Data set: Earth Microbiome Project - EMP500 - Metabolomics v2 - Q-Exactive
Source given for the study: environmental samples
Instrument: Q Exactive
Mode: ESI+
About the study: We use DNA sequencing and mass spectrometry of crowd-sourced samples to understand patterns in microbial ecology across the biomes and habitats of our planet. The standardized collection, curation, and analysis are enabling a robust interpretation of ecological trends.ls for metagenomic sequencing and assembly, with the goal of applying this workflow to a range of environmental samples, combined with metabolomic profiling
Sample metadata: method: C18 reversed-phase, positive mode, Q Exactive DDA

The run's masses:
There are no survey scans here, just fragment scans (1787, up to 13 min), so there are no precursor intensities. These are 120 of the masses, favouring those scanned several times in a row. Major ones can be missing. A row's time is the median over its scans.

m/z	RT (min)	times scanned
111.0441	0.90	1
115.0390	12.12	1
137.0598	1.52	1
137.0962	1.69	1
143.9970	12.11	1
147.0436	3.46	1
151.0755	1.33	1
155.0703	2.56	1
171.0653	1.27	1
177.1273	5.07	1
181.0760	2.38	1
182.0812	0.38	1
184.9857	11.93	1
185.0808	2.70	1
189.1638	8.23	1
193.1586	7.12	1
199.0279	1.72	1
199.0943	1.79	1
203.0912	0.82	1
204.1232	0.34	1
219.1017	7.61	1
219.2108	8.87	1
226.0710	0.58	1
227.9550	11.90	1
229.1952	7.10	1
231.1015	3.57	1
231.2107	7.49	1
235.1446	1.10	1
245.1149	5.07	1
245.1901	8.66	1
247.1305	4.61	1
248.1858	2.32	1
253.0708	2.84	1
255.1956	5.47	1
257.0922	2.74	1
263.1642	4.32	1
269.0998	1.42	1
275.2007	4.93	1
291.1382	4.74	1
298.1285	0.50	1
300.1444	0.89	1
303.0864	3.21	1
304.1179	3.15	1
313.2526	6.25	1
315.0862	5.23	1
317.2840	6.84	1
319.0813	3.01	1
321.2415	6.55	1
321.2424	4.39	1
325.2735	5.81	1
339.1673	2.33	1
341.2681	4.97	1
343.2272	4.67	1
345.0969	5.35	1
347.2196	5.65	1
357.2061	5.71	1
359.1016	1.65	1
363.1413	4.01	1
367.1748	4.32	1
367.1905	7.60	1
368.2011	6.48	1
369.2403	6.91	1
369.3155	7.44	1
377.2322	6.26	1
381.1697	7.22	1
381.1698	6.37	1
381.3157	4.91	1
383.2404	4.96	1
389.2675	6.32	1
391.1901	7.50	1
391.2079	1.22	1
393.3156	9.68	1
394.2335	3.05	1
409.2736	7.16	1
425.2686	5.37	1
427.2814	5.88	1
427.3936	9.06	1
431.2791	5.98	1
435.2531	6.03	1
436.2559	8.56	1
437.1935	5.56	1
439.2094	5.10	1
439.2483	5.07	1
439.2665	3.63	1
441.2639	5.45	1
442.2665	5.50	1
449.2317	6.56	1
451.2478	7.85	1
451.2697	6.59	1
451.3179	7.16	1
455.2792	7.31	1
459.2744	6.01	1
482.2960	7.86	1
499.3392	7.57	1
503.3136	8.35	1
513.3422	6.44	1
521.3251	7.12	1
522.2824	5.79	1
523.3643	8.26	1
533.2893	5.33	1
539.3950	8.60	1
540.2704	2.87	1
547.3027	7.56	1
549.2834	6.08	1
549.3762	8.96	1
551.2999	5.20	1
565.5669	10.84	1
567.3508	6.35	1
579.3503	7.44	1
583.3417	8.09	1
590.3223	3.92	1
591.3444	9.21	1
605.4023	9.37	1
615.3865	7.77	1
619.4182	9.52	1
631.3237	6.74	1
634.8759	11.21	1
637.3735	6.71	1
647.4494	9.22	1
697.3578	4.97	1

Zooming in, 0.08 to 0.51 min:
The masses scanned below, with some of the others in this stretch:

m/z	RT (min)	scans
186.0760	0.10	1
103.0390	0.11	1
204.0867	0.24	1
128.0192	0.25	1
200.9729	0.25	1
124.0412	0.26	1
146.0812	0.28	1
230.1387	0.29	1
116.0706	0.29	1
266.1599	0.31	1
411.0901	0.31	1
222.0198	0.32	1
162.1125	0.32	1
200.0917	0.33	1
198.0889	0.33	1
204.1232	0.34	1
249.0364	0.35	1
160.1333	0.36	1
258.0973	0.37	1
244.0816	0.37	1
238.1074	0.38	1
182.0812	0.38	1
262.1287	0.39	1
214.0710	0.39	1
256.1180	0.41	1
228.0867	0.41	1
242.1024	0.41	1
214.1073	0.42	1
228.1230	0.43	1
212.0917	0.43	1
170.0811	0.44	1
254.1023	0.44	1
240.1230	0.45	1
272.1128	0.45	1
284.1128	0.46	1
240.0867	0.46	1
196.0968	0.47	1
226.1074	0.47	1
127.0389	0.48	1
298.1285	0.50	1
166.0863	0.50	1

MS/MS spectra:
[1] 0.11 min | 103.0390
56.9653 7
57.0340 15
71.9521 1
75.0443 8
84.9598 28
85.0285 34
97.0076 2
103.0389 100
Ion C4H7O3+, likely [M+H]+ of C4H6O3; structure open.
Ranked candidates for C4H6O3 [M+H]+:
  Acetoacetic acid, CC(=O)CC(=O)O (0.07)
  O=C1CC(O)CO1 (0.06)
  3,4-dihydroxybut-3-en-2-one, CC(=O)C(O)=CO (0.05)
  not listed (0.82)
Annotated peaks:
  57.0340 C3H5O+ loss of CH2O2
  75.0443 C3H7O2+ loss of CO
  85.0285 C4H5O2+ loss of H2O
  103.0389 C4H7O3+ (precursor)

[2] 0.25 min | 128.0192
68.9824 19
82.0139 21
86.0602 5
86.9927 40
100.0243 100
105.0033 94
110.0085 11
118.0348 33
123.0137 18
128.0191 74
Reads as magnesium adduct ion (MgC3H6NO3+).

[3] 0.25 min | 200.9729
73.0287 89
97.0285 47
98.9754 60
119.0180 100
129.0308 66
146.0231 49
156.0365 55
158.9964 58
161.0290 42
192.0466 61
Reads as calcium adduct ion (CaC8H3NO3+). A better scan would help confirm this.

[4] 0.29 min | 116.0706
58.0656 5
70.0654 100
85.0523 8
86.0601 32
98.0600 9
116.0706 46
[M+H]+ of C5H9NO2, probably Proline, O=C(O)C1CCCN1. Likely class: Carboxylic acids and derivatives.
Ranked candidates for C5H9NO2 [M+H]+:
  Proline, O=C(O)C1CCCN1 (0.87)
  not listed (0.13)
Annotated peaks:
  58.0656 C3H8N+ loss of C2H2O2
  70.0654 C4H8N+ pyrrolinium (proline/pyrrolidine immonium)
  86.0601 C4H8NO+ loss of CH2O
  98.0600 C5H8NO+ loss of H2O
  116.0706 C5H10NO2+ (precursor)

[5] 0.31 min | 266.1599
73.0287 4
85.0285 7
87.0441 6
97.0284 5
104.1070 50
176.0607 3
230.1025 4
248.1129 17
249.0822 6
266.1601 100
[M]+ of C11H24NO6; a weak lead is C[N+](C)(C)CCOC1OC(CO)C(O)C(O)C1O or something close to it.
Annotated peaks:
  73.0287 C3H5O2+ loss of C8H19NO4
  85.0285 C4H5O2+
  87.0441 C4H7O2+ loss of C7H17NO4
  97.0284 C5H5O2+
  104.1070 C5H14NO+ loss of C6H10O5
  266.1601 C11H24NO6+ (precursor)

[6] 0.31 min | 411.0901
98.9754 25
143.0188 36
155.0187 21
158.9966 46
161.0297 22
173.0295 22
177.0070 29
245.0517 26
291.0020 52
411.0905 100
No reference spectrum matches. No formula scored well.

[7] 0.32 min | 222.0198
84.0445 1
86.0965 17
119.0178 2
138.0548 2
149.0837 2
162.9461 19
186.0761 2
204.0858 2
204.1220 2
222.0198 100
[M+K]+ of C5H13NO4S; best candidate, uncertain: choline sulfate, C[N+](C)(C)CCOS(=O)(=O)[O-]. A better scan would help confirm this.
Ranked candidates for C5H13NO4S [M+K]+:
  choline sulfate, C[N+](C)(C)CCOS(=O)(=O)[O-] (0.70)
  not listed (0.30)
Annotated peaks:
  84.0445 C4H6NO+
  86.0965 C5H12N+ loss of HKO4S
  162.9461 C2H4KO4S+ loss of C3H9N
  222.0198 C5H13KNO4S+ (precursor)

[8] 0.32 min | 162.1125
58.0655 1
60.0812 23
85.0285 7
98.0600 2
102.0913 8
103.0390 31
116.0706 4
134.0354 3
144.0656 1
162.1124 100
Composition C7H16NO3+; not identified further.
Annotated peaks:
  60.0812 C3H10N+ loss of C4H6O3
  85.0285 C4H5O2+
  98.0600 C5H8NO+
  102.0913 C5H12NO+ loss of C2H4O2
  103.0390 C4H7O3+ loss of C3H9N
  116.0706 C5H10NO2+ loss of C2H6O
  162.1124 C7H16NO3+ (precursor)

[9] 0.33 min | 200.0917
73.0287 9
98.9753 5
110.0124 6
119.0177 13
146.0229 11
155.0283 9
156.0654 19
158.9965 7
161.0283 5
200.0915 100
Ion C9H14NO4+, likely [M+H]+ of C9H13NO4; structure open.

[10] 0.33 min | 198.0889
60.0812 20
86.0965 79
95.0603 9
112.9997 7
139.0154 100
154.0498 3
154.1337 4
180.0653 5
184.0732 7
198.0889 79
Composition C6H17NO4P+; not identified further.
Annotated peaks:
  60.0812 C3H10N+ loss of C3H7O4P
  86.0965 C5H12N+ loss of CH5O4P
  112.9997 CH6O4P+ loss of C5H11N
  139.0154 C3H8O4P+ loss of C3H9N
  184.0732 C5H15NO4P+ loss of CH2
  198.0889 C6H17NO4P+ (precursor)

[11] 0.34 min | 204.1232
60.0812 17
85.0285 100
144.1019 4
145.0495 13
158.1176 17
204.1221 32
Composition C9H18NO4+; not identified further. Likely class: Carboxylic acids and derivatives.
Annotated peaks:
  60.0812 C3H10N+ loss of C6H8O4
  85.0285 C4H5O2+ loss of C5H13NO2
  145.0495 C6H9O4+ loss of C3H9N
  158.1176 C8H16NO2+ loss of CH2O2
  204.1221 C9H18NO4+ (precursor)

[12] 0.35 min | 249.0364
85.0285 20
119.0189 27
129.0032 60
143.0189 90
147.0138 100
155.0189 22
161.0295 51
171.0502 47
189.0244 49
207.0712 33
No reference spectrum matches. No formula scored well. By mass alone: 85.0285 C4H5O2+.

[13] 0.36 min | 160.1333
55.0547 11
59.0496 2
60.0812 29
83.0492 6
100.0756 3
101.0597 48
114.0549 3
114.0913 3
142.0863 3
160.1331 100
Composition C8H18NO2+; not identified further.
Annotated peaks:
  55.0547 C4H7+ loss of C4H11NO2
  60.0812 C3H10N+ loss of C5H8O2
  83.0492 C5H7O+
  100.0756 C5H10NO+ loss of C3H8O
  101.0597 C5H9O2+ loss of C3H9N
  114.0913 C6H12NO+ loss of C2H6O
  160.1331 C8H18NO2+ (precursor)

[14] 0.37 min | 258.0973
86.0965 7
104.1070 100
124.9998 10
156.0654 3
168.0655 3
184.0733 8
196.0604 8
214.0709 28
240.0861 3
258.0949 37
Tentative composition C11H16NO6+. Another ion of the same compound would help confirm this.

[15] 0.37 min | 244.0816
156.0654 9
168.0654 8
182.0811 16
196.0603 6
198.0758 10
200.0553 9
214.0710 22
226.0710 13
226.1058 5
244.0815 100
Composition C10H14NO6+; not identified further.
Annotated peaks:
  156.0654 C7H10NO3+ loss of C3H4O3
  168.0654 C8H10NO3+ loss of C2H4O3
  182.0811 C9H12NO3+ loss of CH2O3
  196.0603 C9H10NO4+ loss of CH4O2
  198.0758 C9H12NO4+ loss of CH2O2
  200.0553 C8H10NO5+ loss of C2H4O
  214.0710 C9H12NO5+ loss of CH2O
  226.0710 C10H12NO5+ loss of H2O
  244.0815 C10H14NO6+ (precursor)

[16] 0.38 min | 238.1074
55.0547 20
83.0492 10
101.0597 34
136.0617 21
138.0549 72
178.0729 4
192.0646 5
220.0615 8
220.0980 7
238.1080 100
Composition C12H16NO4+; not identified further. A better scan would help confirm this.
Annotated peaks:
  55.0547 C4H7+ loss of C8H9NO4
  83.0492 C5H7O+ loss of C7H9NO3
  101.0597 C5H9O2+ loss of C7H7NO2
  138.0549 C7H8NO2+ loss of C5H8O2
  192.0646 C10H10NO3+ loss of C2H6O
  238.1080 C12H16NO4+ (precursor)

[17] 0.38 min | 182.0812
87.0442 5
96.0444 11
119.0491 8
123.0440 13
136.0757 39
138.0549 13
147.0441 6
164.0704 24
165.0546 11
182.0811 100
Composition C9H12NO3+; not identified further.
Annotated peaks:
  87.0442 C4H7O2+ loss of C5H5NO
  96.0444 C5H6NO+ loss of C4H6O2
  119.0491 C8H7O+ loss of CH5NO2
  123.0440 C7H7O2+ loss of C2H5NO
  136.0757 C8H10NO+ loss of CH2O2
  138.0549 C7H8NO2+ loss of C2H4O
  147.0441 C9H7O2+ loss of H2O + NH3
  164.0704 C9H10NO2+ loss of H2O
  165.0546 C9H9O3+ loss of NH3
  182.0811 C9H12NO3+ (precursor)

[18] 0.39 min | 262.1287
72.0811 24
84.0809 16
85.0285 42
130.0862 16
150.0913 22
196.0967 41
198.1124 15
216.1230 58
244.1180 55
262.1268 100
acylcarnitine; CAR 4:1;O2; C11H19NO6; [M+H]+. Only the carbons, unsaturation and extra oxygens of the chain are known.
Annotated peaks:
  72.0811 C4H10N+ loss of C7H10O6
  84.0809 C5H10N+ loss of C6H10O6
  85.0285 C4H5O2+ loss of C7H15NO4
  130.0862 C6H12NO2+ loss of C5H8O4
  150.0913 C9H12NO+
  196.0967 C10H14NO3+
  198.1124 C10H16NO3+ loss of CH2O2 + H2O
  216.1230 C10H18NO4+ loss of CH2O2
  244.1180 C11H18NO5+ loss of H2O
  262.1268 C11H20NO6+ (precursor)

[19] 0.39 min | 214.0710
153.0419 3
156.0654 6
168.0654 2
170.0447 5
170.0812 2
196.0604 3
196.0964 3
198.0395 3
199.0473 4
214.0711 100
Composition C9H12NO5+; not identified further.
Annotated peaks:
  153.0419 C7H7NO3+•
  156.0654 C7H10NO3+ loss of C2H2O2
  168.0654 C8H10NO3+ loss of CH2O2
  170.0447 C7H8NO4+ loss of C2H4O
  170.0812 C8H12NO3+ loss of CO2
  196.0604 C9H10NO4+ loss of H2O
  198.0395 C8H8NO5+ loss of CH4
  199.0473 C8H9NO5+•
  214.0711 C9H12NO5+ (precursor)

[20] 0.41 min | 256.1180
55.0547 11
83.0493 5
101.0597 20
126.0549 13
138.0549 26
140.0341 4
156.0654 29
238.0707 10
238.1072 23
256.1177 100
Composition C12H18NO5+; not identified further.
Annotated peaks:
  55.0547 C4H7+
  83.0493 C5H7O+ loss of C7H11NO4
  101.0597 C5H9O2+ loss of C7H9NO3
  126.0549 C6H8NO2+ loss of C6H10O3
  138.0549 C7H8NO2+ loss of C5H10O3
  140.0341 C6H6NO3+ loss of C6H12O2
  156.0654 C7H10NO3+ loss of C5H8O2
  238.1072 C12H16NO4+ loss of H2O
  256.1177 C12H18NO5+ (precursor)

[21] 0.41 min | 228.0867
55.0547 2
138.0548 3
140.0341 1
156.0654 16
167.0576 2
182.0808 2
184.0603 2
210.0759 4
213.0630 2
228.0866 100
Ion C10H14NO5+, likely [M+H]+ of C10H13NO5; structure open.
Annotated peaks:
  55.0547 C4H7+ loss of C6H7NO5
  138.0548 C7H8NO2+ loss of C3H6O3
  140.0341 C6H6NO3+ loss of C4H8O2
  156.0654 C7H10NO3+ loss of C3H4O2
  167.0576 C8H9NO3+•
  182.0808 C9H12NO3+ loss of CH2O2
  184.0603 C8H10NO4+ loss of C2H4O
  210.0759 C10H12NO4+ loss of H2O
  228.0866 C10H14NO5+ (precursor)

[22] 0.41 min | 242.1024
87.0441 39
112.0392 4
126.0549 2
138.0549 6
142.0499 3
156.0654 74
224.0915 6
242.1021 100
Composition C11H16NO5+; not identified further.
Annotated peaks:
  87.0441 C4H7O2+ loss of C7H9NO3
  112.0392 C5H6NO2+ loss of C6H10O3
  138.0549 C7H8NO2+ loss of C4H8O3
  156.0654 C7H10NO3+ loss of C4H6O2
  224.0915 C11H14NO4+ loss of H2O
  242.1021 C11H16NO5+ (precursor)

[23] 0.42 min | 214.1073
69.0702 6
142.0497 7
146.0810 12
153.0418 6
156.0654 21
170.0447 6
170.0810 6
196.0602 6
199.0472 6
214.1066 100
Ion C10H16NO4+, likely [M+H]+ of C10H15NO4; structure open.
Annotated peaks:
  69.0702 C5H9+ loss of C5H7NO4
  142.0497 C6H8NO3+ loss of C4H8O
  146.0810 C6H12NO3+ loss of C4H4O
  153.0418 C7H7NO3+•
  156.0654 C7H10NO3+ loss of C3H6O
  170.0447 C7H8NO4+ loss of C3H8
  170.0810 C8H12NO3+ loss of C2H4O
  214.1066 C10H16NO4+ (precursor)

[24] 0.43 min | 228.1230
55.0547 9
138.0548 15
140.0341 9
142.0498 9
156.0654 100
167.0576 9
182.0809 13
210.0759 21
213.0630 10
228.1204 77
Composition C11H18NO4+; not identified further.
Annotated peaks:
  55.0547 C4H7+ loss of C7H11NO4
  138.0548 C7H8NO2+ loss of C4H10O2
  140.0341 C6H6NO3+ loss of C5H12O
  142.0498 C6H8NO3+ loss of C5H10O
  156.0654 C7H10NO3+ loss of C4H8O
  182.0809 C9H12NO3+ loss of C2H6O
  228.1204 C11H18NO4+ (precursor)

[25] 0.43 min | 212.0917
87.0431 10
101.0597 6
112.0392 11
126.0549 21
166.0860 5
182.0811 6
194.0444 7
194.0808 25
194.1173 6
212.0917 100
Ion C10H14NO4+, likely [M+H]+ of C10H13NO4; structure open.
Annotated peaks:
  87.0431 C4H7O2+ loss of C6H7NO2
  101.0597 C5H9O2+ loss of C5H5NO2
  112.0392 C5H6NO2+ loss of C5H8O2
  126.0549 C6H8NO2+ loss of C4H6O2
  166.0860 C9H12NO2+ loss of CH2O2
  182.0811 C9H12NO3+ loss of CH2O
  194.0808 C10H12NO3+ loss of H2O
  212.0917 C10H14NO4+ (precursor)

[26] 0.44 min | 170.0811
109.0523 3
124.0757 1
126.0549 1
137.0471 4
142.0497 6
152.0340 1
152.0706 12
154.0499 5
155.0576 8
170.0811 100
Composition C8H12NO3+; not identified further. Likely class: Pyridines and derivatives.
Annotated peaks:
  109.0523 C6H7NO+•
  124.0757 C7H10NO+ loss of CH2O2
  126.0549 C6H8NO2+ loss of C2H4O
  137.0471 C7H7NO2+•
  142.0497 C6H8NO3+ loss of C2H4
  152.0706 C8H10NO2+ loss of H2O
  154.0499 C7H8NO3+ loss of CH4
  155.0576 C7H9NO3+•
  170.0811 C8H12NO3+ (precursor)

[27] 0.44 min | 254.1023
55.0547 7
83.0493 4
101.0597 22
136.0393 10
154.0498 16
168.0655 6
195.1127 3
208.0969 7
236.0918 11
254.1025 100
Composition C12H16NO5+; not identified further.
Annotated peaks:
  55.0547 C4H7+ loss of C8H9NO5
  83.0493 C5H7O+ loss of C7H9NO4
  101.0597 C5H9O2+ loss of C7H7NO3
  136.0393 C7H6NO2+ loss of C5H10O3
  154.0498 C7H8NO3+ loss of C5H8O2
  168.0655 C8H10NO3+ loss of C4H6O2
  208.0969 C11H14NO3+ loss of CH2O2
  236.0918 C12H14NO4+ loss of H2O
  254.1025 C12H16NO5+ (precursor)

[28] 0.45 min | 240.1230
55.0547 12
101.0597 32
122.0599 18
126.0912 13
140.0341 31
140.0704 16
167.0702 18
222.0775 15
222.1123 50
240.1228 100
Ion C12H18NO4+, likely [M+H]+ of C12H17NO4; structure open.
Annotated peaks:
  55.0547 C4H7+ loss of C8H11NO4
  101.0597 C5H9O2+ loss of C7H9NO2
  122.0599 C7H8NO+ loss of C5H10O3
  126.0912 C7H12NO+ loss of C5H6O3
  140.0341 C6H6NO3+ loss of C6H12O
  140.0704 C7H10NO2+ loss of C5H8O2
  167.0702 C9H11O3+ loss of C3H7NO
  222.1123 C12H16NO3+ loss of H2O
  240.1228 C12H18NO4+ (precursor)

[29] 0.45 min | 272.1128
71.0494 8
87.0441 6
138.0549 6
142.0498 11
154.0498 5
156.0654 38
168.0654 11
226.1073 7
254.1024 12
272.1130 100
Composition C12H18NO6+; not identified further.
Annotated peaks:
  71.0494 C4H7O+
  87.0441 C4H7O2+ loss of C8H11NO4
  138.0549 C7H8NO2+ loss of C5H10O4
  142.0498 C6H8NO3+ loss of C6H10O3
  154.0498 C7H8NO3+ loss of C5H10O3
  156.0654 C7H10NO3+ loss of C5H8O3
  168.0654 C8H10NO3+ loss of C4H8O3
  226.1073 C11H16NO4+ loss of CH2O2
  254.1024 C12H16NO5+ loss of H2O
  272.1130 C12H18NO6+ (precursor)

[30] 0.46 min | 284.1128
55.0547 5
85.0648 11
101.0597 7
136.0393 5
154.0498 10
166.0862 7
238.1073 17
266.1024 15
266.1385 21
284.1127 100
Composition C13H18NO6+; not identified further.
Annotated peaks:
  55.0547 C4H7+
  85.0648 C5H9O+ loss of C8H9NO5
  101.0597 C5H9O2+ loss of C8H9NO4
  136.0393 C7H6NO2+ loss of C6H12O4
  154.0498 C7H8NO3+ loss of C6H10O3
  166.0862 C9H12NO2+ loss of C4H6O4
  238.1073 C12H16NO4+ loss of CH2O2
  266.1024 C13H16NO5+ loss of H2O
  284.1127 C13H18NO6+ (precursor)

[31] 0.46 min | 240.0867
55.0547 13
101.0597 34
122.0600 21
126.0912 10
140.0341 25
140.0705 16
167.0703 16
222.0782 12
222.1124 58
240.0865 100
Ion C11H14NO5+, likely [M+H]+ of C11H13NO5; structure open.
Annotated peaks:
  55.0547 C4H7+ loss of C7H7NO5
  101.0597 C5H9O2+ loss of C6H5NO3
  122.0600 C7H8NO+ loss of C4H6O4
  126.0912 C7H12NO+ loss of C4H2O4
  140.0341 C6H6NO3+ loss of C5H8O2
  140.0705 C7H10NO2+ loss of C4H4O3
  167.0703 C9H11O3+ loss of C2H3NO2
  240.0865 C11H14NO5+ (precursor)

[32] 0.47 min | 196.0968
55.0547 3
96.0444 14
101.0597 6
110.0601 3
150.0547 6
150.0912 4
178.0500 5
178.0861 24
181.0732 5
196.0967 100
Elutes with scan 23, and the two masses fit one molecule, C10H15NO4, as [M+H]+ there and [M+H-H2O]+ here. So this ion is probably C10H14NO3+.
Annotated peaks:
  55.0547 C4H7+ loss of C6H7NO3
  96.0444 C5H6NO+ loss of C5H8O2
  101.0597 C5H9O2+ loss of C5H5NO
  110.0601 C6H8NO+ loss of C4H6O2
  150.0547 C8H8NO2+ loss of C2H6O
  150.0912 C9H12NO+ loss of CH2O2
  178.0861 C10H12NO2+ loss of H2O
  181.0732 C9H11NO3+•
  196.0967 C10H14NO3+ (precursor)

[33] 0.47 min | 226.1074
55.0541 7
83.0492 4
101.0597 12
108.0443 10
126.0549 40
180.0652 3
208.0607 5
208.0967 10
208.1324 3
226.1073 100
Composition C11H16NO4+; not identified further.
Annotated peaks:
  55.0541 C4H7+ loss of C7H9NO4
  83.0492 C5H7O+ loss of C6H9NO3
  101.0597 C5H9O2+ loss of C6H7NO2
  108.0443 C6H6NO+ loss of C5H10O3
  126.0549 C6H8NO2+ loss of C5H8O2
  180.0652 C9H10NO3+ loss of C2H6O
  208.0967 C11H14NO3+ loss of H2O
  226.1073 C11H16NO4+ (precursor)

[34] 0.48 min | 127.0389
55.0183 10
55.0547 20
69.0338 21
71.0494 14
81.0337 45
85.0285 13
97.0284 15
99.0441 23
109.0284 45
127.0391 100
Composition C6H7O3+; not identified further.
Annotated peaks:
  55.0183 C3H3O+ loss of C3H4O2
  55.0547 C4H7+ loss of C2O3
  69.0338 C4H5O+ loss of C2H2O2
  71.0494 C4H7O+ loss of C2O2
  81.0337 C5H5O+ loss of CH2O2
  85.0285 C4H5O2+ loss of C2H2O
  97.0284 C5H5O2+ loss of CH2O
  99.0441 C5H7O2+ loss of CO
  109.0284 C6H5O2+ loss of H2O
  127.0391 C6H7O3+ (precursor)

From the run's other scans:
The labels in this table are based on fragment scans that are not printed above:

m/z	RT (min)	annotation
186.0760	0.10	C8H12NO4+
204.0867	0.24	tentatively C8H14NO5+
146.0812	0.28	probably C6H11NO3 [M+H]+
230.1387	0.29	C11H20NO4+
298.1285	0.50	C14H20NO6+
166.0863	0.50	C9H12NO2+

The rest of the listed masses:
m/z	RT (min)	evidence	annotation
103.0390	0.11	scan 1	probably C4H6O3 [M+H]+
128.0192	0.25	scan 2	probably a magnesium adduct ion
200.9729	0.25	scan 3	probably a calcium adduct ion
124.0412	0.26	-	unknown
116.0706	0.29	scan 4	likely Proline, C5H9NO2 [M+H]+
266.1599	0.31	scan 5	tentatively C[N+](C)(C)CCOC1OC(CO)C(O)C(O)C1O or an isomer, C11H24NO6 [M]+
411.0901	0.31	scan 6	unknown
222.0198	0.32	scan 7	tentatively choline sulfate, C5H13NO4S [M+K]+
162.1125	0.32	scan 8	C7H16NO3+
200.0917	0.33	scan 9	probably C9H13NO4 [M+H]+
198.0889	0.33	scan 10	C6H17NO4P+
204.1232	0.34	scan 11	C9H18NO4+
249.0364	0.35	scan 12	unknown
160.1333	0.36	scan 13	C8H18NO2+
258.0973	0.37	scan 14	tentatively C11H16NO6+
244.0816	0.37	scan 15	C10H14NO6+
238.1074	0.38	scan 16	probably C12H16NO4+
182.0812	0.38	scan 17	C9H12NO3+
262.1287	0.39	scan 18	CAR 4:1;O2, C11H19NO6 [M+H]+
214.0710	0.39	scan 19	C9H12NO5+
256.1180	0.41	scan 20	C12H18NO5+
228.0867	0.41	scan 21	probably C10H13NO5 [M+H]+
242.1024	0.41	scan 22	C11H16NO5+
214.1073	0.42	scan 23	probably C10H15NO4 [M+H]+
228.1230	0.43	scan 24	C11H18NO4+
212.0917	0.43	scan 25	probably C10H13NO4 [M+H]+
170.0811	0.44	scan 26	C8H12NO3+
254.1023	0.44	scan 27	C12H16NO5+
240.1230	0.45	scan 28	probably C12H17NO4 [M+H]+
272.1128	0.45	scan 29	C12H18NO6+
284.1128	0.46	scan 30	C13H18NO6+
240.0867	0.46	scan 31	probably C11H13NO5 [M+H]+
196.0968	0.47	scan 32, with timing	probably [M+H-H2O]+ of the molecule that gives 214.1073 (C10H15NO4)
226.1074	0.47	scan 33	C11H16NO4+
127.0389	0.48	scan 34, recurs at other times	C6H7O3+ (perhaps background, or a peak's tail)

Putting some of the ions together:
- At 0.42 min, 2 masses probably come from one molecule, C10H15NO4: 214.1073 [M+H]+ and 196.0968 [M+H-H2O]+.